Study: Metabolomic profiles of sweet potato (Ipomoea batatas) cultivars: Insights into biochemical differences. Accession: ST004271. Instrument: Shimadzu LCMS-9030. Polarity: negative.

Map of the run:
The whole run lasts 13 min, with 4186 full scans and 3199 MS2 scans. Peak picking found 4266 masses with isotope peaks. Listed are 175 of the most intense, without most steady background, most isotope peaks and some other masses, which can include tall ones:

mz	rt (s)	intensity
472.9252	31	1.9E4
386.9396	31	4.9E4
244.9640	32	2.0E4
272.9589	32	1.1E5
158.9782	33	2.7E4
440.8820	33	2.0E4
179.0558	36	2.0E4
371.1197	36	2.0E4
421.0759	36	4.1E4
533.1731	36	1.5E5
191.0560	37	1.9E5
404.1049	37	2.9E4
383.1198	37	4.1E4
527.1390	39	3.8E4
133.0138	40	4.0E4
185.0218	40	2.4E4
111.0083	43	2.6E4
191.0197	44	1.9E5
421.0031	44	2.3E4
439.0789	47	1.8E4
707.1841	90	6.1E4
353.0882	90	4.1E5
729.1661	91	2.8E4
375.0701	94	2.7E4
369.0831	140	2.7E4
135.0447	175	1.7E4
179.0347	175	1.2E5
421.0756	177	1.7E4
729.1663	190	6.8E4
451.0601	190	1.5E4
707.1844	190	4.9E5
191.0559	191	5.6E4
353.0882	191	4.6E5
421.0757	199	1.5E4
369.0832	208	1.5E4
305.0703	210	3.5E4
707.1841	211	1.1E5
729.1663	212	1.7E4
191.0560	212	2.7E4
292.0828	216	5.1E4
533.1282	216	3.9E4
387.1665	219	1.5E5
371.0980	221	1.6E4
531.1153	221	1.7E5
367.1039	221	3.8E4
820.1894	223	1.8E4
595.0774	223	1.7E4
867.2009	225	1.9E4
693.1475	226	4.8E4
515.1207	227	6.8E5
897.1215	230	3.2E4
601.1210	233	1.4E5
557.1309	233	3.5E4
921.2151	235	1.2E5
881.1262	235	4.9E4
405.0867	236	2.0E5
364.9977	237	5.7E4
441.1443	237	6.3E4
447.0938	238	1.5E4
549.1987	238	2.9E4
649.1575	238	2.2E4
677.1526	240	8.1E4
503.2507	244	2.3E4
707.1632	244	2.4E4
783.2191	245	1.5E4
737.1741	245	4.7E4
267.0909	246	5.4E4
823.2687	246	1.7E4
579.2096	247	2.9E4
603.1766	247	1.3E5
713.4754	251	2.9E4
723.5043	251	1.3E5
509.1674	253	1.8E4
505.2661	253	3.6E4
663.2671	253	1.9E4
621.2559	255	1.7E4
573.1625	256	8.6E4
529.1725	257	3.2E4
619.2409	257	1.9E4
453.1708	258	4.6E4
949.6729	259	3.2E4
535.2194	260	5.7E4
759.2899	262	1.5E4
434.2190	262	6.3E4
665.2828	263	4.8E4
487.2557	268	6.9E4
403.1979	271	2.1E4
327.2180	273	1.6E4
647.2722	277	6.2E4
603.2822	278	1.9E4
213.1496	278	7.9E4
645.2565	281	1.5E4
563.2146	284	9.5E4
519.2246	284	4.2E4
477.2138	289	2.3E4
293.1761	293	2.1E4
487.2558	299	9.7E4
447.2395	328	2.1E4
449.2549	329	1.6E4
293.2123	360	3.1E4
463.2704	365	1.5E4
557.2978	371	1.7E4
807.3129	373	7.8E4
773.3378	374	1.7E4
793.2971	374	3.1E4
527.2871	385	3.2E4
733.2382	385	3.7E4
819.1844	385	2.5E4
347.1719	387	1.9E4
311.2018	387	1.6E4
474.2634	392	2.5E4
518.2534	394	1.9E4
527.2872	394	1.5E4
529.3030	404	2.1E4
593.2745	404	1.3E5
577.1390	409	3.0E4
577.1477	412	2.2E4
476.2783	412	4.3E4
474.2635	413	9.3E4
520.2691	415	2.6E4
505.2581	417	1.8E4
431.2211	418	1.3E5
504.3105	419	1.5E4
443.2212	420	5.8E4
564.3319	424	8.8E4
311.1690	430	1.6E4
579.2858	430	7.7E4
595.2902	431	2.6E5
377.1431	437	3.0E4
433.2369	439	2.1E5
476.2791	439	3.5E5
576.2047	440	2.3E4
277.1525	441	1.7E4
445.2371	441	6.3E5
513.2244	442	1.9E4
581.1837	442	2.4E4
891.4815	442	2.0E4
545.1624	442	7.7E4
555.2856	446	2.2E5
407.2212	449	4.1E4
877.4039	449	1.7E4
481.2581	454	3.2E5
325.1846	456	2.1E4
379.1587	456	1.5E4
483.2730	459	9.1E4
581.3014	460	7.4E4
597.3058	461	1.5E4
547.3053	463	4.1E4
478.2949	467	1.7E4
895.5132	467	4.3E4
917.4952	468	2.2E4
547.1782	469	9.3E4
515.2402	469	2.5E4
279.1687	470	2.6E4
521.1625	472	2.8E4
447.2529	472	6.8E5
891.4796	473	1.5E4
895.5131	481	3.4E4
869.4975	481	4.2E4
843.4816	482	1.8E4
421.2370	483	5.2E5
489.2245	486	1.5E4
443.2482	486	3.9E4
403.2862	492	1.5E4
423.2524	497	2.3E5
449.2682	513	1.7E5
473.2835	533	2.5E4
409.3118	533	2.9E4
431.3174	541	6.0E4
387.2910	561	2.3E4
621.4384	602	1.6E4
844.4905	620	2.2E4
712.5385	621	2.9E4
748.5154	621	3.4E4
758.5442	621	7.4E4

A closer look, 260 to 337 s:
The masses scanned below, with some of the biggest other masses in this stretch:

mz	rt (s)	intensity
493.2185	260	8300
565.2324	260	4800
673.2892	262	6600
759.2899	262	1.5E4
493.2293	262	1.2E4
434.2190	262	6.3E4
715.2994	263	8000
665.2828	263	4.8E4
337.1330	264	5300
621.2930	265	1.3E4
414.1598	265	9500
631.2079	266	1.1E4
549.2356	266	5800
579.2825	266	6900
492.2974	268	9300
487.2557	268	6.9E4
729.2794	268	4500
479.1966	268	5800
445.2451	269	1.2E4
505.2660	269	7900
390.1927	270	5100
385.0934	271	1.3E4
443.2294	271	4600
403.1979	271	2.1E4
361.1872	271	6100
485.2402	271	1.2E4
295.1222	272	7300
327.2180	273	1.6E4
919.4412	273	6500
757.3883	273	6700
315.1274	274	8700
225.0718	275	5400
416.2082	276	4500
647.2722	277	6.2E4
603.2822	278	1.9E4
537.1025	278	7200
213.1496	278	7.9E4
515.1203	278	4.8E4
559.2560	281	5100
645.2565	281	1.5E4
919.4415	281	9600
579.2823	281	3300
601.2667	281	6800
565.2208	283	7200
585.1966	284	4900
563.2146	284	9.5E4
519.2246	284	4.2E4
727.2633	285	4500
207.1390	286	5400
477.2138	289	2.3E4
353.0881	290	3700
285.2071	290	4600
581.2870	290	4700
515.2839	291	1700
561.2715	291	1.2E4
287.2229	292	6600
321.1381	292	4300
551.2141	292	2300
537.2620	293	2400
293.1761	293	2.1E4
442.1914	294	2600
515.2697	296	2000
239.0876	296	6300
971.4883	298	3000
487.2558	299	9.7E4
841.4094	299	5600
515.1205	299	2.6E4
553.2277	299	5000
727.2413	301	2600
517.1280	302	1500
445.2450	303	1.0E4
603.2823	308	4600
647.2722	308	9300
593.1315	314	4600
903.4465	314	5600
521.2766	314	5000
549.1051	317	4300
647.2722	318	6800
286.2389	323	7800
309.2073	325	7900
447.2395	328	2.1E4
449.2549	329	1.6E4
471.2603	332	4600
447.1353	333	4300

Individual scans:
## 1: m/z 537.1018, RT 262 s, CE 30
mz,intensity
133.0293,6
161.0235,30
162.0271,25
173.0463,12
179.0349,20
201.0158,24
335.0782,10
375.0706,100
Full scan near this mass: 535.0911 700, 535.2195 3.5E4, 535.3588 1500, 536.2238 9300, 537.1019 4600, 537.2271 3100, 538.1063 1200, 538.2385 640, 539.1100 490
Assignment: Best ion formula, uncertain: C27H21O12-.
Peaks:
  133.0293: C8H5O2-
  161.0235: C9H5O3-
  179.0349: C9H7O4-
  335.0782: C16H15O8-
  375.0706: C18H15O9- loss of C9H6O3

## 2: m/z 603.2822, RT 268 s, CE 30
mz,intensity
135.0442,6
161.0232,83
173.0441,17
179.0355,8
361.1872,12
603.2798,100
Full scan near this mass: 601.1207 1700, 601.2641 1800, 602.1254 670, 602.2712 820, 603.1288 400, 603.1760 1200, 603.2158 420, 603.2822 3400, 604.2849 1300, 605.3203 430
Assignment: The ion is C32H43O11-. This ion alone may not settle the call.
Peaks:
  135.0442: C8H7O2-
  161.0232: C9H5O3-
  179.0355: C9H7O4-
  361.1872: C17H29O8-
  603.2798: C32H43O11- (precursor)

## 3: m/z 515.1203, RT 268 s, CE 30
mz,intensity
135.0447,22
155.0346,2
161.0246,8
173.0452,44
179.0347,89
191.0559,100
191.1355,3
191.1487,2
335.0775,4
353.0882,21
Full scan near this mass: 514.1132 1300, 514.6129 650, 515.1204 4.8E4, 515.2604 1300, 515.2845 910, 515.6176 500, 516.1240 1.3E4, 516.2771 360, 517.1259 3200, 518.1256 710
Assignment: [M-H]- of C25H24O12, probably 3,4-di-O-caffeoylquinic acid, O=C(C=Cc1ccc(O)c(O)c1)OC1CC(O)(C(=O)O)CC(O)C1OC(=O)C=Cc1ccc(O)c(O)c1. Class: Organooxygen compounds.
Peaks:
  135.0447: C8H7O2- (piece *C=Cc1ccc(O)c(O)c1)
  161.0246: C9H5O3- (piece *C(=O)C=Cc1ccc(O)c(O)c1)
  173.0452: C7H9O5-
  179.0347: C9H7O4- caffeate
  191.0559: C7H11O6- quinate
  353.0882: C16H17O9- loss of C9H6O3
Ranked candidates for C25H24O12 [M-H]-:
  3,4-di-O-caffeoylquinic acid, O=C(C=Cc1ccc(O)c(O)c1)OC1CC(O)(C(=O)O)CC(O)C1OC(=O)C=Cc1ccc(O)c(O)c1 70%
  Isochlorogenic acid A, O=C(C=Cc1ccc(O)c(O)c1)OC1CC(O)(C(=O)O)CC(OC(=O)C=Cc2ccc(O)c(O)c2)C1O 5%
  none of these 25%

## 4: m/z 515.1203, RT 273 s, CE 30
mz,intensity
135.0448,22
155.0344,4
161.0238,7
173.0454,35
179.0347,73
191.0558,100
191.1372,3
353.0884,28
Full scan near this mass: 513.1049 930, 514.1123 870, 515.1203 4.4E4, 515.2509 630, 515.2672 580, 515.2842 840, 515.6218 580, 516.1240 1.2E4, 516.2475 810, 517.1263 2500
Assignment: [M-H]-, C25H24O12, O=C(C=Cc1ccc(O)c(O)c1)OC1CC(O)(C(=O)O)CC(OC(=O)C=Cc2ccc(O)c(O)c2)C1O, Isochlorogenic acid A [level 2] Could also be 3,4-di-O-caffeoylquinic acid (O=C(C=Cc1ccc(O)c(O)c1)OC1CC(O)(C(=O)O)CC(O)C1OC(=O)C=Cc1ccc(O)c(O)c1).
Peaks:
  135.0448: C8H7O2-
  161.0238: C9H5O3-
  173.0454: C7H9O5-
  179.0347: C9H7O4-
  191.0558: C7H11O6-
  353.0884: C16H17O9- loss of C9H6O3

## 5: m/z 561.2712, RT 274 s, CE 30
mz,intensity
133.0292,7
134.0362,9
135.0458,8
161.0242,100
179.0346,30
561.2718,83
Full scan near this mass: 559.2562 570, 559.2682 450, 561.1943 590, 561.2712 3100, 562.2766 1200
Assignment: Likely formula C30H42O10 ([M-H]-, ion C30H41O10-). Class: Prenol lipids.
Peaks:
  133.0292: C8H5O2-
  135.0458: C8H7O2-
  161.0242: C9H5O3-
  179.0346: C9H7O4-
  561.2718: C30H41O10- (precursor)

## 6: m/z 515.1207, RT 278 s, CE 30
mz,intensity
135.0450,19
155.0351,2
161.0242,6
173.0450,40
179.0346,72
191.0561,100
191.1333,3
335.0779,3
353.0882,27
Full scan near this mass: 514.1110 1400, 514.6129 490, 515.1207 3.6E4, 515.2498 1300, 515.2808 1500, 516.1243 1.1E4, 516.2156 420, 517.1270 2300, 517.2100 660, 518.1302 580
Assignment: [M-H]- of C25H24O12, probably 3,4-di-O-caffeoylquinic acid, O=C(C=Cc1ccc(O)c(O)c1)OC1CC(O)(C(=O)O)CC(O)C1OC(=O)C=Cc1ccc(O)c(O)c1.
Peaks:
  135.0450: C8H7O2- (piece *C=Cc1ccc(O)c(O)c1)
  161.0242: C9H5O3- (piece *C(=O)C=Cc1ccc(O)c(O)c1)
  173.0450: C7H9O5-
  179.0346: C9H7O4- caffeate
  191.0561: C7H11O6- quinate
  353.0882: C16H17O9- loss of C9H6O3
Ranked candidates for C25H24O12 [M-H]-:
  3,4-di-O-caffeoylquinic acid, O=C(C=Cc1ccc(O)c(O)c1)OC1CC(O)(C(=O)O)CC(O)C1OC(=O)C=Cc1ccc(O)c(O)c1 70%
  Isochlorogenic acid A, O=C(C=Cc1ccc(O)c(O)c1)OC1CC(O)(C(=O)O)CC(OC(=O)C=Cc2ccc(O)c(O)c2)C1O 5%
  none of these 25%

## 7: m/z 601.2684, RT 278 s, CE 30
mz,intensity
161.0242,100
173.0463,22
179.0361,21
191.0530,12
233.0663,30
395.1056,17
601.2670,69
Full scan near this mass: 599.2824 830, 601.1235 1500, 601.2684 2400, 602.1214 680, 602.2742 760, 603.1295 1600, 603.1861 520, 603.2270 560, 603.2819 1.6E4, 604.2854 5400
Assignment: Best ion formula, uncertain: C32H41O11-. This ion alone may not settle the call.
Peaks:
  161.0242: C9H5O3-
  233.0663: C9H13O7-
  601.2670: C32H41O11- (precursor)

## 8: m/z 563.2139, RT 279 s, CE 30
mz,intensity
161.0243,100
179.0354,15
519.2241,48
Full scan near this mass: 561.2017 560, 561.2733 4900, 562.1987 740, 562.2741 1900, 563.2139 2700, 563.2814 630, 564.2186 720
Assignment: The ion is C28H35O12-.
Peaks:
  161.0243: C9H5O3-
  179.0354: C9H7O4-
  519.2241: C27H35O10- loss of CO2

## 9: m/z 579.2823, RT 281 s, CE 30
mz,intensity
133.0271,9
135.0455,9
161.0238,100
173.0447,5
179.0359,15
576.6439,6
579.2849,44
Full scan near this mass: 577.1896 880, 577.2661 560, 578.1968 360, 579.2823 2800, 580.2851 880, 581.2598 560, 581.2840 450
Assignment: [M-H]- of C30H44O11; a weak lead is CC(C)C1(O)CCC2(C)C(OC3OC(COC(=O)C=Cc4ccc(O)c(O)c4)C(O)C(O)C3O)CCC(C)(O)C2C1 or something close to it.
Peaks:
  135.0455: C8H7O2-
  161.0238: C9H5O3-
  173.0447: C7H9O5-
  579.2849: C30H43O11- (precursor)
Ranked candidates for C30H44O11 [M-H]-:
  CC(C)C1(O)CCC2(C)C(OC3OC(COC(=O)C=Cc4ccc(O)c(O)c4)C(O)C(O)C3O)CCC(C)(O)C2C1 32%
  CC(C)C1CCC2(C)C(O)CCC(C)(O)C2C1OC1OC(COC(=O)C=Cc2ccc(O)c(O)c2)C(O)C(O)C1O (in silico) 4%
  none of these 64%

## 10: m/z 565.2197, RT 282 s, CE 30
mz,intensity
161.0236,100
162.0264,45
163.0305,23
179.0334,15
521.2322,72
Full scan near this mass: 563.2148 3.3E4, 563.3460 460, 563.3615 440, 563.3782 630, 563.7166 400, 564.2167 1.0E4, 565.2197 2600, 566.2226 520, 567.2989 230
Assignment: Best ion formula, uncertain: C28H35O12-. The selected precursor is its M+2 isotope peak.

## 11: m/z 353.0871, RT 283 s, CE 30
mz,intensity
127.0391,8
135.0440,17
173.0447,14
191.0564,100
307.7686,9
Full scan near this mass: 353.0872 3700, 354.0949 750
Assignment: [M-H]- of C16H18O9: Chlorogenic Acid, O=C(C=Cc1ccc(O)c(O)c1)OC1CC(O)(C(=O)O)CC(O)C1O, or an isomer much like it.
Peaks:
  127.0391: C6H7O3-
  135.0440: C8H7O2-
  173.0447: C7H9O5- loss of C9H8O4
  191.0564: C7H11O6- loss of C9H6O3
Ranked candidates for C16H18O9 [M-H]-:
  Chlorogenic Acid, O=C(C=Cc1ccc(O)c(O)c1)OC1CC(O)(C(=O)O)CC(O)C1O 44%
  none of these 56%

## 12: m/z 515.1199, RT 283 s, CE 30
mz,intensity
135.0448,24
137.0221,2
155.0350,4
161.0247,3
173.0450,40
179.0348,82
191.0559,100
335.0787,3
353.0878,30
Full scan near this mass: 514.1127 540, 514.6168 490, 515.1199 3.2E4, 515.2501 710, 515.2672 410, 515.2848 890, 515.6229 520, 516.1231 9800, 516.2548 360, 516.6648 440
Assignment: [M-H]- of C25H24O12, probably 3,4-di-O-caffeoylquinic acid, O=C(C=Cc1ccc(O)c(O)c1)OC1CC(O)(C(=O)O)CC(O)C1OC(=O)C=Cc1ccc(O)c(O)c1.
Peaks:
  135.0448: C8H7O2- (piece *C=Cc1ccc(O)c(O)c1)
  155.0350: C7H7O4-
  173.0450: C7H9O5-
  179.0348: C9H7O4- caffeate
  191.0559: C7H11O6- quinate
  353.0878: C16H17O9- loss of C9H6O3
Ranked candidates for C25H24O12 [M-H]-:
  3,4-di-O-caffeoylquinic acid, O=C(C=Cc1ccc(O)c(O)c1)OC1CC(O)(C(=O)O)CC(O)C1OC(=O)C=Cc1ccc(O)c(O)c1 70%
  Isochlorogenic acid A, O=C(C=Cc1ccc(O)c(O)c1)OC1CC(O)(C(=O)O)CC(OC(=O)C=Cc2ccc(O)c(O)c2)C1O 5%
  none of these 25%

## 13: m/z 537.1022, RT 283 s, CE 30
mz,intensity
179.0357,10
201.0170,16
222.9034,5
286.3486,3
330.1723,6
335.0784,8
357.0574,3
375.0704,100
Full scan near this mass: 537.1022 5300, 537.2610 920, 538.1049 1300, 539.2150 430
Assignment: [M+Na-2H]- of C25H24O12, probably 3,4-di-O-caffeoylquinic acid, O=C(C=Cc1ccc(O)c(O)c1)OC1CC(O)(C(=O)O)CC(O)C1OC(=O)C=Cc1ccc(O)c(O)c1. Class: Organooxygen compounds. This ion alone may not settle the call.
Peaks:
  201.0170: C9H6NaO4-
  335.0784: C16H15O8-

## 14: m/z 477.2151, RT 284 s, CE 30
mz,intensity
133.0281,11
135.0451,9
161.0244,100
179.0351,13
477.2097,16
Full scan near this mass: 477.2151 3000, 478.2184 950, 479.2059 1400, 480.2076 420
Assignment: Likely formula C25H34O9 ([M-H]-, ion C25H33O9-).
Peaks:
  135.0451: C8H7O2-
  161.0244: C9H5O3-
  179.0351: C9H7O4-
  477.2097: C25H33O9- (precursor)

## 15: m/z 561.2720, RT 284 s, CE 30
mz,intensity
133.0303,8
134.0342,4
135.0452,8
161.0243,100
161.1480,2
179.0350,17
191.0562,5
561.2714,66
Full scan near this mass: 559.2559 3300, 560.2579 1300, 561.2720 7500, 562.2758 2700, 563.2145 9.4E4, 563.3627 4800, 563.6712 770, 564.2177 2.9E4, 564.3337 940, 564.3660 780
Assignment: Likely formula C30H42O10 ([M-H]-, ion C30H41O10-). Class: Prenol lipids.
Peaks:
  135.0452: C8H7O2-
  161.0243: C9H5O3-
  179.0350: C9H7O4-
  191.0562: C7H11O6-
  561.2714: C30H41O10- (precursor)

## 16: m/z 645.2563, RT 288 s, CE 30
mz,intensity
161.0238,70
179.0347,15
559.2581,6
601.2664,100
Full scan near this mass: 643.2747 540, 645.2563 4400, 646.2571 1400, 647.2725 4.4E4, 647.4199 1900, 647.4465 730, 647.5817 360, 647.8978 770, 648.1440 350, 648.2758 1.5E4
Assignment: Best ion formula, uncertain: C33H41O13-.
Peaks:
  161.0238: C9H5O3-
  179.0347: C9H7O4-
  601.2664: C32H41O11- loss of CO2

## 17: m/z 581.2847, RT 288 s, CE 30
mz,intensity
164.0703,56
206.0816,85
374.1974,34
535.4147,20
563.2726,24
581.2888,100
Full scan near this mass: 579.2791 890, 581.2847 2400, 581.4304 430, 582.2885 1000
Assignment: Neutral losses: H2O to 563.2726. Formula candidates: C27H41N4O10- 0.13.

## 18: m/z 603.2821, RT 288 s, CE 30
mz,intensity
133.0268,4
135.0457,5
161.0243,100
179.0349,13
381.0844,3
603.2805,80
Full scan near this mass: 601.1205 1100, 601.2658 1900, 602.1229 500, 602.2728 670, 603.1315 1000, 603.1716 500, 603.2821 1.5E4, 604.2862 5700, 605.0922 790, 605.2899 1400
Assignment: Best ion formula, uncertain: C32H43O11-.
Peaks:
  135.0457: C8H7O2-
  161.0243: C9H5O3-
  179.0349: C9H7O4-
  603.2805: C32H43O11- (precursor)

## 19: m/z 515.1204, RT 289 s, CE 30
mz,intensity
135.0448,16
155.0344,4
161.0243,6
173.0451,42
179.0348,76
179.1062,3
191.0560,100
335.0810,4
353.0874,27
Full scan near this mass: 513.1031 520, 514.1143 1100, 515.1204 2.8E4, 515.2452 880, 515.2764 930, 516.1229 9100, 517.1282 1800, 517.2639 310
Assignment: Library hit: 3,4-di-O-caffeoylquinic acid; C25H24O12; [M-H]-; C(=O)(O)C1(O)CC(O)C(OC(=O)C=Cc2ccc(O)c(O)c2)C(OC(=O)C=Cc2ccc(O)c(O)c2)C1. Ambiguous: Isochlorogenic acid A (O=C(C=Cc1ccc(O)c(O)c1)OC1CC(O)(C(=O)O)CC(OC(=O)C=Cc2ccc(O)c(O)c2)C1O) fits too.
Peaks:
  135.0448: C8H7O2-
  155.0344: C7H7O4-
  161.0243: C9H5O3-
  173.0451: C7H9O5-
  179.0348: C9H7O4-
  191.0560: C7H11O6-
  353.0874: C16H17O9- loss of C9H6O3

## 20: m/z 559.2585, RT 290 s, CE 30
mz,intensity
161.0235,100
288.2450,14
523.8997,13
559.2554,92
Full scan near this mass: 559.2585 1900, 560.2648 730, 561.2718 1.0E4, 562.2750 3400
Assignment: Best ion formula, uncertain: C30H39O10-. This scan alone may not settle the call.
Peaks:
  161.0235: C9H5O3-
  288.2450: C20H32O-•
  559.2554: C30H39O10- (precursor)

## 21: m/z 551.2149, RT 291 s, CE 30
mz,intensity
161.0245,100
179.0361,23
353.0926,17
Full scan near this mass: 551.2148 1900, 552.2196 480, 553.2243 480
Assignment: Best ion formula, uncertain: C27H35O12-.
Peaks:
  161.0245: C9H5O3-

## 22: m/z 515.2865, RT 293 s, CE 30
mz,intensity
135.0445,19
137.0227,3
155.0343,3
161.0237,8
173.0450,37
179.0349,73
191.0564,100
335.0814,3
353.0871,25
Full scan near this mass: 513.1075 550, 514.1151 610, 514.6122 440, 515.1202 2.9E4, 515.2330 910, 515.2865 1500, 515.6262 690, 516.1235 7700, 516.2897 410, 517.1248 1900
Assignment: Formula candidates: C26H43O10- 0.92. The first would be C26H44O10 as [M-H]-. Assuming C26H43O10-: peaks explained: 191.0564 C7H11O6-, 179.0349 C9H7O4-, 173.0450 C7H9O5-, 161.0237 C9H5O3-, 135.0445 C8H7O2-. The spectrum may be mixed.

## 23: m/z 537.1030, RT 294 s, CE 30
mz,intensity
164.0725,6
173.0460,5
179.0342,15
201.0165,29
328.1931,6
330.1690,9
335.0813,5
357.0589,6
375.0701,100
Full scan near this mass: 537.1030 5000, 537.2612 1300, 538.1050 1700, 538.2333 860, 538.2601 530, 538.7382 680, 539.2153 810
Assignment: [M+Na-2H]- of C25H24O12, probably 3,4-di-O-caffeoylquinic acid, O=C(C=Cc1ccc(O)c(O)c1)OC1CC(O)(C(=O)O)CC(O)C1OC(=O)C=Cc1ccc(O)c(O)c1. This ion alone may not settle the call.
Peaks:
  173.0460: C7H9O5-
  179.0342: C9H7O4- caffeate
  201.0165: C9H6NaO4-
  357.0589: C16H14NaO8- loss of C9H8O4

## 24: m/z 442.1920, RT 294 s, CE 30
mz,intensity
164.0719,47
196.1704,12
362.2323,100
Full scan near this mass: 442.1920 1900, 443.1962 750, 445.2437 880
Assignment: Likely formula C21H33NO7S ([M-H]-, ion C21H32NO7S-). Class: Carboxylic acids and derivatives.
Peaks:
  164.0719: C9H10NO2-
  196.1704: C12H22NO-
  362.2323: C21H32NO4- loss of SO3
Ranked candidates for C21H33NO7S [M-H]-:
  O=C(CCCCCCCCCCCOS(=O)(=O)O)NC(Cc1ccccc1)C(=O)O (in silico) 21%
  none of these 79%

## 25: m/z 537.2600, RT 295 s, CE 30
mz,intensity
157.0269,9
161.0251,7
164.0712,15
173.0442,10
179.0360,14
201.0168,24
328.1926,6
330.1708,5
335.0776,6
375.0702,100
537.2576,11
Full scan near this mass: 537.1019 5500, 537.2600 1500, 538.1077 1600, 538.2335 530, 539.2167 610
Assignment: Best ion formula, uncertain: C30H37N2O7-. This scan alone may not settle the call. Some main peaks are unassigned, so the spectrum may be mixed. The spectrum may be mixed.

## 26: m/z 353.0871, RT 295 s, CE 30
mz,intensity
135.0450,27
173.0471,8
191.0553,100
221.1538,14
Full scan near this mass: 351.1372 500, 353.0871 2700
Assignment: The ion is C16H17O9-.
Peaks:
  135.0450: C8H7O2-
  191.0553: C7H11O6- loss of C9H6O3

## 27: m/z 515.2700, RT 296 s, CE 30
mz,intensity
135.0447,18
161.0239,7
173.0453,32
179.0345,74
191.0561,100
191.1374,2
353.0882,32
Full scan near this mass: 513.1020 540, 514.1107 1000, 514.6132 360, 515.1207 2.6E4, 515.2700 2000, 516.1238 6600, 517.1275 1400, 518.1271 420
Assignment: Formula candidates: C26H43O8S- 0.28. The spectrum may be mixed.

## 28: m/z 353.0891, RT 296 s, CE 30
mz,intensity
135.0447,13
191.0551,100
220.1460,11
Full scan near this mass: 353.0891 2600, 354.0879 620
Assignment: [M-H]- of C16H18O9: Chlorogenic Acid, O=C(C=Cc1ccc(O)c(O)c1)OC1CC(O)(C(=O)O)CC(O)C1O, or an isomer much like it.
Peaks:
  135.0447: C8H7O2-
  191.0551: C7H11O6- loss of C9H6O3
Ranked candidates for C16H18O9 [M-H]-:
  Chlorogenic Acid, O=C(C=Cc1ccc(O)c(O)c1)OC1CC(O)(C(=O)O)CC(O)C1O 32%
  Cryptochlorogenic acid, O=C(C=Cc1ccc(O)c(O)c1)OC1C(O)CC(O)(C(=O)O)CC1O 7%
  1-Caffeoylquinic acid, O=C(C=Cc1ccc(O)c(O)c1)OC1(C(=O)O)CC(O)C(O)C(O)C1 7%
  none of these 54%

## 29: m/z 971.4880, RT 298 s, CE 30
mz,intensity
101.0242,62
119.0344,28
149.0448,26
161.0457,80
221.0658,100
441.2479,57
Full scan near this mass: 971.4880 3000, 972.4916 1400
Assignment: Best ion formula, uncertain: C48H75O20-. This scan alone may not settle the call.
Peaks:
  101.0242: C4H5O3-
  119.0344: C4H7O4-
  149.0448: C5H9O5-
  161.0457: C6H9O5-
  221.0658: C8H13O7-
  441.2479: C23H37O8-
Ranked candidates for C47H74O18 [M+HCOO]-:
  Purpurea glycoside A, CC1OC(OC2C(C)OC(OC3CCC4(C)C(CCC5C4CCC4(C)C(C6=CC(=O)OC6)CCC54O)C3)CC2OC2CC(OC3OC(CO)C(O)C(O)C3O)C(O)C(C)O2)CC(O)C1O 26%
  none of these 74%

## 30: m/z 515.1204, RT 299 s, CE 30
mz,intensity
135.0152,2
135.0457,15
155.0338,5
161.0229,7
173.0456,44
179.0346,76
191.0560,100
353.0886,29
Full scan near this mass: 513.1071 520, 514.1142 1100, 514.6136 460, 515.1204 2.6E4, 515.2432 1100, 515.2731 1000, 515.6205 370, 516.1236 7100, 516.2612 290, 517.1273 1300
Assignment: Neutral formula C25H24O12 ([M-H]-); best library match 3,4-di-O-caffeoylquinic acid, SMILES O=C(C=Cc1ccc(O)c(O)c1)OC1CC(O)(C(=O)O)CC(O)C1OC(=O)C=Cc1ccc(O)c(O)c1. Ambiguous: Isochlorogenic acid A (O=C(C=Cc1ccc(O)c(O)c1)OC1CC(O)(C(=O)O)CC(OC(=O)C=Cc2ccc(O)c(O)c2)C1O) fits too.
Peaks:
  135.0457: C8H7O2-
  155.0338: C7H7O4-
  173.0456: C7H9O5-
  179.0346: C9H7O4-
  191.0560: C7H11O6-
  353.0886: C16H17O9- loss of C9H6O3

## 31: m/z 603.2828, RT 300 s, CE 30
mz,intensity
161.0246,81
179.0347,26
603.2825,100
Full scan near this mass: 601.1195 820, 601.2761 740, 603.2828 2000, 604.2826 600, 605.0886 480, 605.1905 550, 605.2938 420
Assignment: Best ion formula, uncertain: C32H43O11-.
Peaks:
  161.0246: C9H5O3-
  179.0347: C9H7O4-
  603.2825: C32H43O11- (precursor)

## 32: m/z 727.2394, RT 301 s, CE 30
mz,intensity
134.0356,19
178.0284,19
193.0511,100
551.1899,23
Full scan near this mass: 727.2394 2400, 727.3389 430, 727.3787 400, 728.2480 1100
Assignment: Likely formula C40H40O13 ([M-H]-, ion C40H39O13-). This scan alone may not settle the call.
Peaks:
  193.0511: C10H9O4-
  551.1899: C30H31O10- loss of C10H8O3

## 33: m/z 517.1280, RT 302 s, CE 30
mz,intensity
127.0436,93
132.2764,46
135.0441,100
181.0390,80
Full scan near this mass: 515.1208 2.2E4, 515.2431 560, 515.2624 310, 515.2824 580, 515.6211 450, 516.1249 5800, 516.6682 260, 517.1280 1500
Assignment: Best ion formula, uncertain: C25H23O12-. The selected precursor is its M+2 isotope peak.

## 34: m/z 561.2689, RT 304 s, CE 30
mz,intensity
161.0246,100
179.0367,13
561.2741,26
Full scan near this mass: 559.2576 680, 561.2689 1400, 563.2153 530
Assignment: Likely formula C30H42O10 ([M-H]-, ion C30H41O10-).
Peaks:
  161.0246: C9H5O3-
  561.2741: C30H41O10- (precursor)

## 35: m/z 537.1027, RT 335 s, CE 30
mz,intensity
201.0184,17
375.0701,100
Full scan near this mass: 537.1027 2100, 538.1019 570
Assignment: [M+Na-2H]- of C25H24O12, probably 3,4-di-O-caffeoylquinic acid, O=C(C=Cc1ccc(O)c(O)c1)OC1CC(O)(C(=O)O)CC(O)C1OC(=O)C=Cc1ccc(O)c(O)c1. This ion alone may not settle the call.

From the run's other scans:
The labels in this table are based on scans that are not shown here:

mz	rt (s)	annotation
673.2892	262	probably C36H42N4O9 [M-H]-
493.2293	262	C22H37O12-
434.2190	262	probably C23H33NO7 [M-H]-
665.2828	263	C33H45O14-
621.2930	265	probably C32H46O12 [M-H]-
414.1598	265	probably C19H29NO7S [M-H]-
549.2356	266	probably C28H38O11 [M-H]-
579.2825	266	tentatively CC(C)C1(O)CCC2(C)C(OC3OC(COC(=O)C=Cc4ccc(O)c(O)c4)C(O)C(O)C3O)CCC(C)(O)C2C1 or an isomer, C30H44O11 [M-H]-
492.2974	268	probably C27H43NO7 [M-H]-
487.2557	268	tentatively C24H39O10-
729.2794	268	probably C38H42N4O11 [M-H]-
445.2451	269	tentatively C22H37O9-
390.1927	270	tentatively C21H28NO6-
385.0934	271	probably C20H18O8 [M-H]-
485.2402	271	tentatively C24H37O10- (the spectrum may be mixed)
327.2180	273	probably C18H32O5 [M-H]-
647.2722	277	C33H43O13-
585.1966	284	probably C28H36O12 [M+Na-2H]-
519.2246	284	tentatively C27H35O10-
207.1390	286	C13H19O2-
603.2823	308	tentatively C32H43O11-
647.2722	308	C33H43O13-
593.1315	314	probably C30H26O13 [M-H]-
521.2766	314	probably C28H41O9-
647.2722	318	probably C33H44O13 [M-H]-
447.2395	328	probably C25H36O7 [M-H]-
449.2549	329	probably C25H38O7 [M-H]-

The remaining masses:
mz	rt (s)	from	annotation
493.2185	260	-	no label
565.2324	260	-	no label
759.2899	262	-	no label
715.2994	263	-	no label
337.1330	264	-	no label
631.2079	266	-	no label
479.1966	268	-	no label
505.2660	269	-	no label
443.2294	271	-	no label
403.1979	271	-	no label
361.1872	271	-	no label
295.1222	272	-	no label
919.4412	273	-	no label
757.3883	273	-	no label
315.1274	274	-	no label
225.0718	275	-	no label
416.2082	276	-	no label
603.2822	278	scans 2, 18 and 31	probably C32H43O11-
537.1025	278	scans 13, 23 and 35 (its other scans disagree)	likely 3,4-di-O-caffeoylquinic acid, C25H24O12 [M+Na-2H]-
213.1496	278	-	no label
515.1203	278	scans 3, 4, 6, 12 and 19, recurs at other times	likely 3,4-di-O-caffeoylquinic acid, C25H24O12 [M-H]- (perhaps background, or a peak's tail)
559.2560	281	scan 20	tentatively C30H39O10-
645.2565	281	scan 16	tentatively C33H41O13-
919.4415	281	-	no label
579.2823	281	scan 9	tentatively CC(C)C1(O)CCC2(C)C(OC3OC(COC(=O)C=Cc4ccc(O)c(O)c4)C(O)C(O)C3O)CCC(C)(O)C2C1 or an isomer, C30H44O11 [M-H]-
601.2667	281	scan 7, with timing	C32H41O11-, probably an in-source fragment of the molecule that gives 645.2565 (tentatively C33H41O13-)
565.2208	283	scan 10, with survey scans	probably an isotope peak of 563.2146
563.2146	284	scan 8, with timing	probably [M-H]- of the molecule that gives 585.1966 (C28H36O12)
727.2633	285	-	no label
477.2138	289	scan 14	probably C25H34O9 [M-H]-
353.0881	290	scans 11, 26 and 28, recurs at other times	Chlorogenic Acid or an isomer, C16H18O9 [M-H]- (perhaps background, or a peak's tail)
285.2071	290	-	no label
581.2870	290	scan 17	no label
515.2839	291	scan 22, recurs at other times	no label (perhaps background, or a peak's tail)
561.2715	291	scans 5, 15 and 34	probably C30H42O10 [M-H]-
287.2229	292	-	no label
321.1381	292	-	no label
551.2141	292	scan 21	tentatively C27H35O12-
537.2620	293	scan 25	tentatively C30H37N2O7- (the spectrum may be mixed)
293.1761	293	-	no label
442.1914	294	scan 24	probably C21H33NO7S [M-H]-
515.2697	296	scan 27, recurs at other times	no label (perhaps background, or a peak's tail)
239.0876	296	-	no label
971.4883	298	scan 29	tentatively C48H75O20-
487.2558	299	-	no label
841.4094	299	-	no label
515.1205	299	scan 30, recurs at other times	putatively 3,4-di-O-caffeoylquinic acid or an isomer, C25H24O12 [M-H]- (perhaps background, or a peak's tail)
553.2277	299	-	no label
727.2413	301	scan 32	probably C40H40O13 [M-H]-
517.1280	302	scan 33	perhaps an isotope peak of C25H23O12-
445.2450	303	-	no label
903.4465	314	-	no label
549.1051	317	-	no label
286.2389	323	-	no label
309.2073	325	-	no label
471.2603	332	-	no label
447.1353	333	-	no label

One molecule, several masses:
- At 284 s, 2 masses probably come from one molecule, C28H36O12: 585.1966 [M+Na-2H]- and 563.2146 [M-H]-.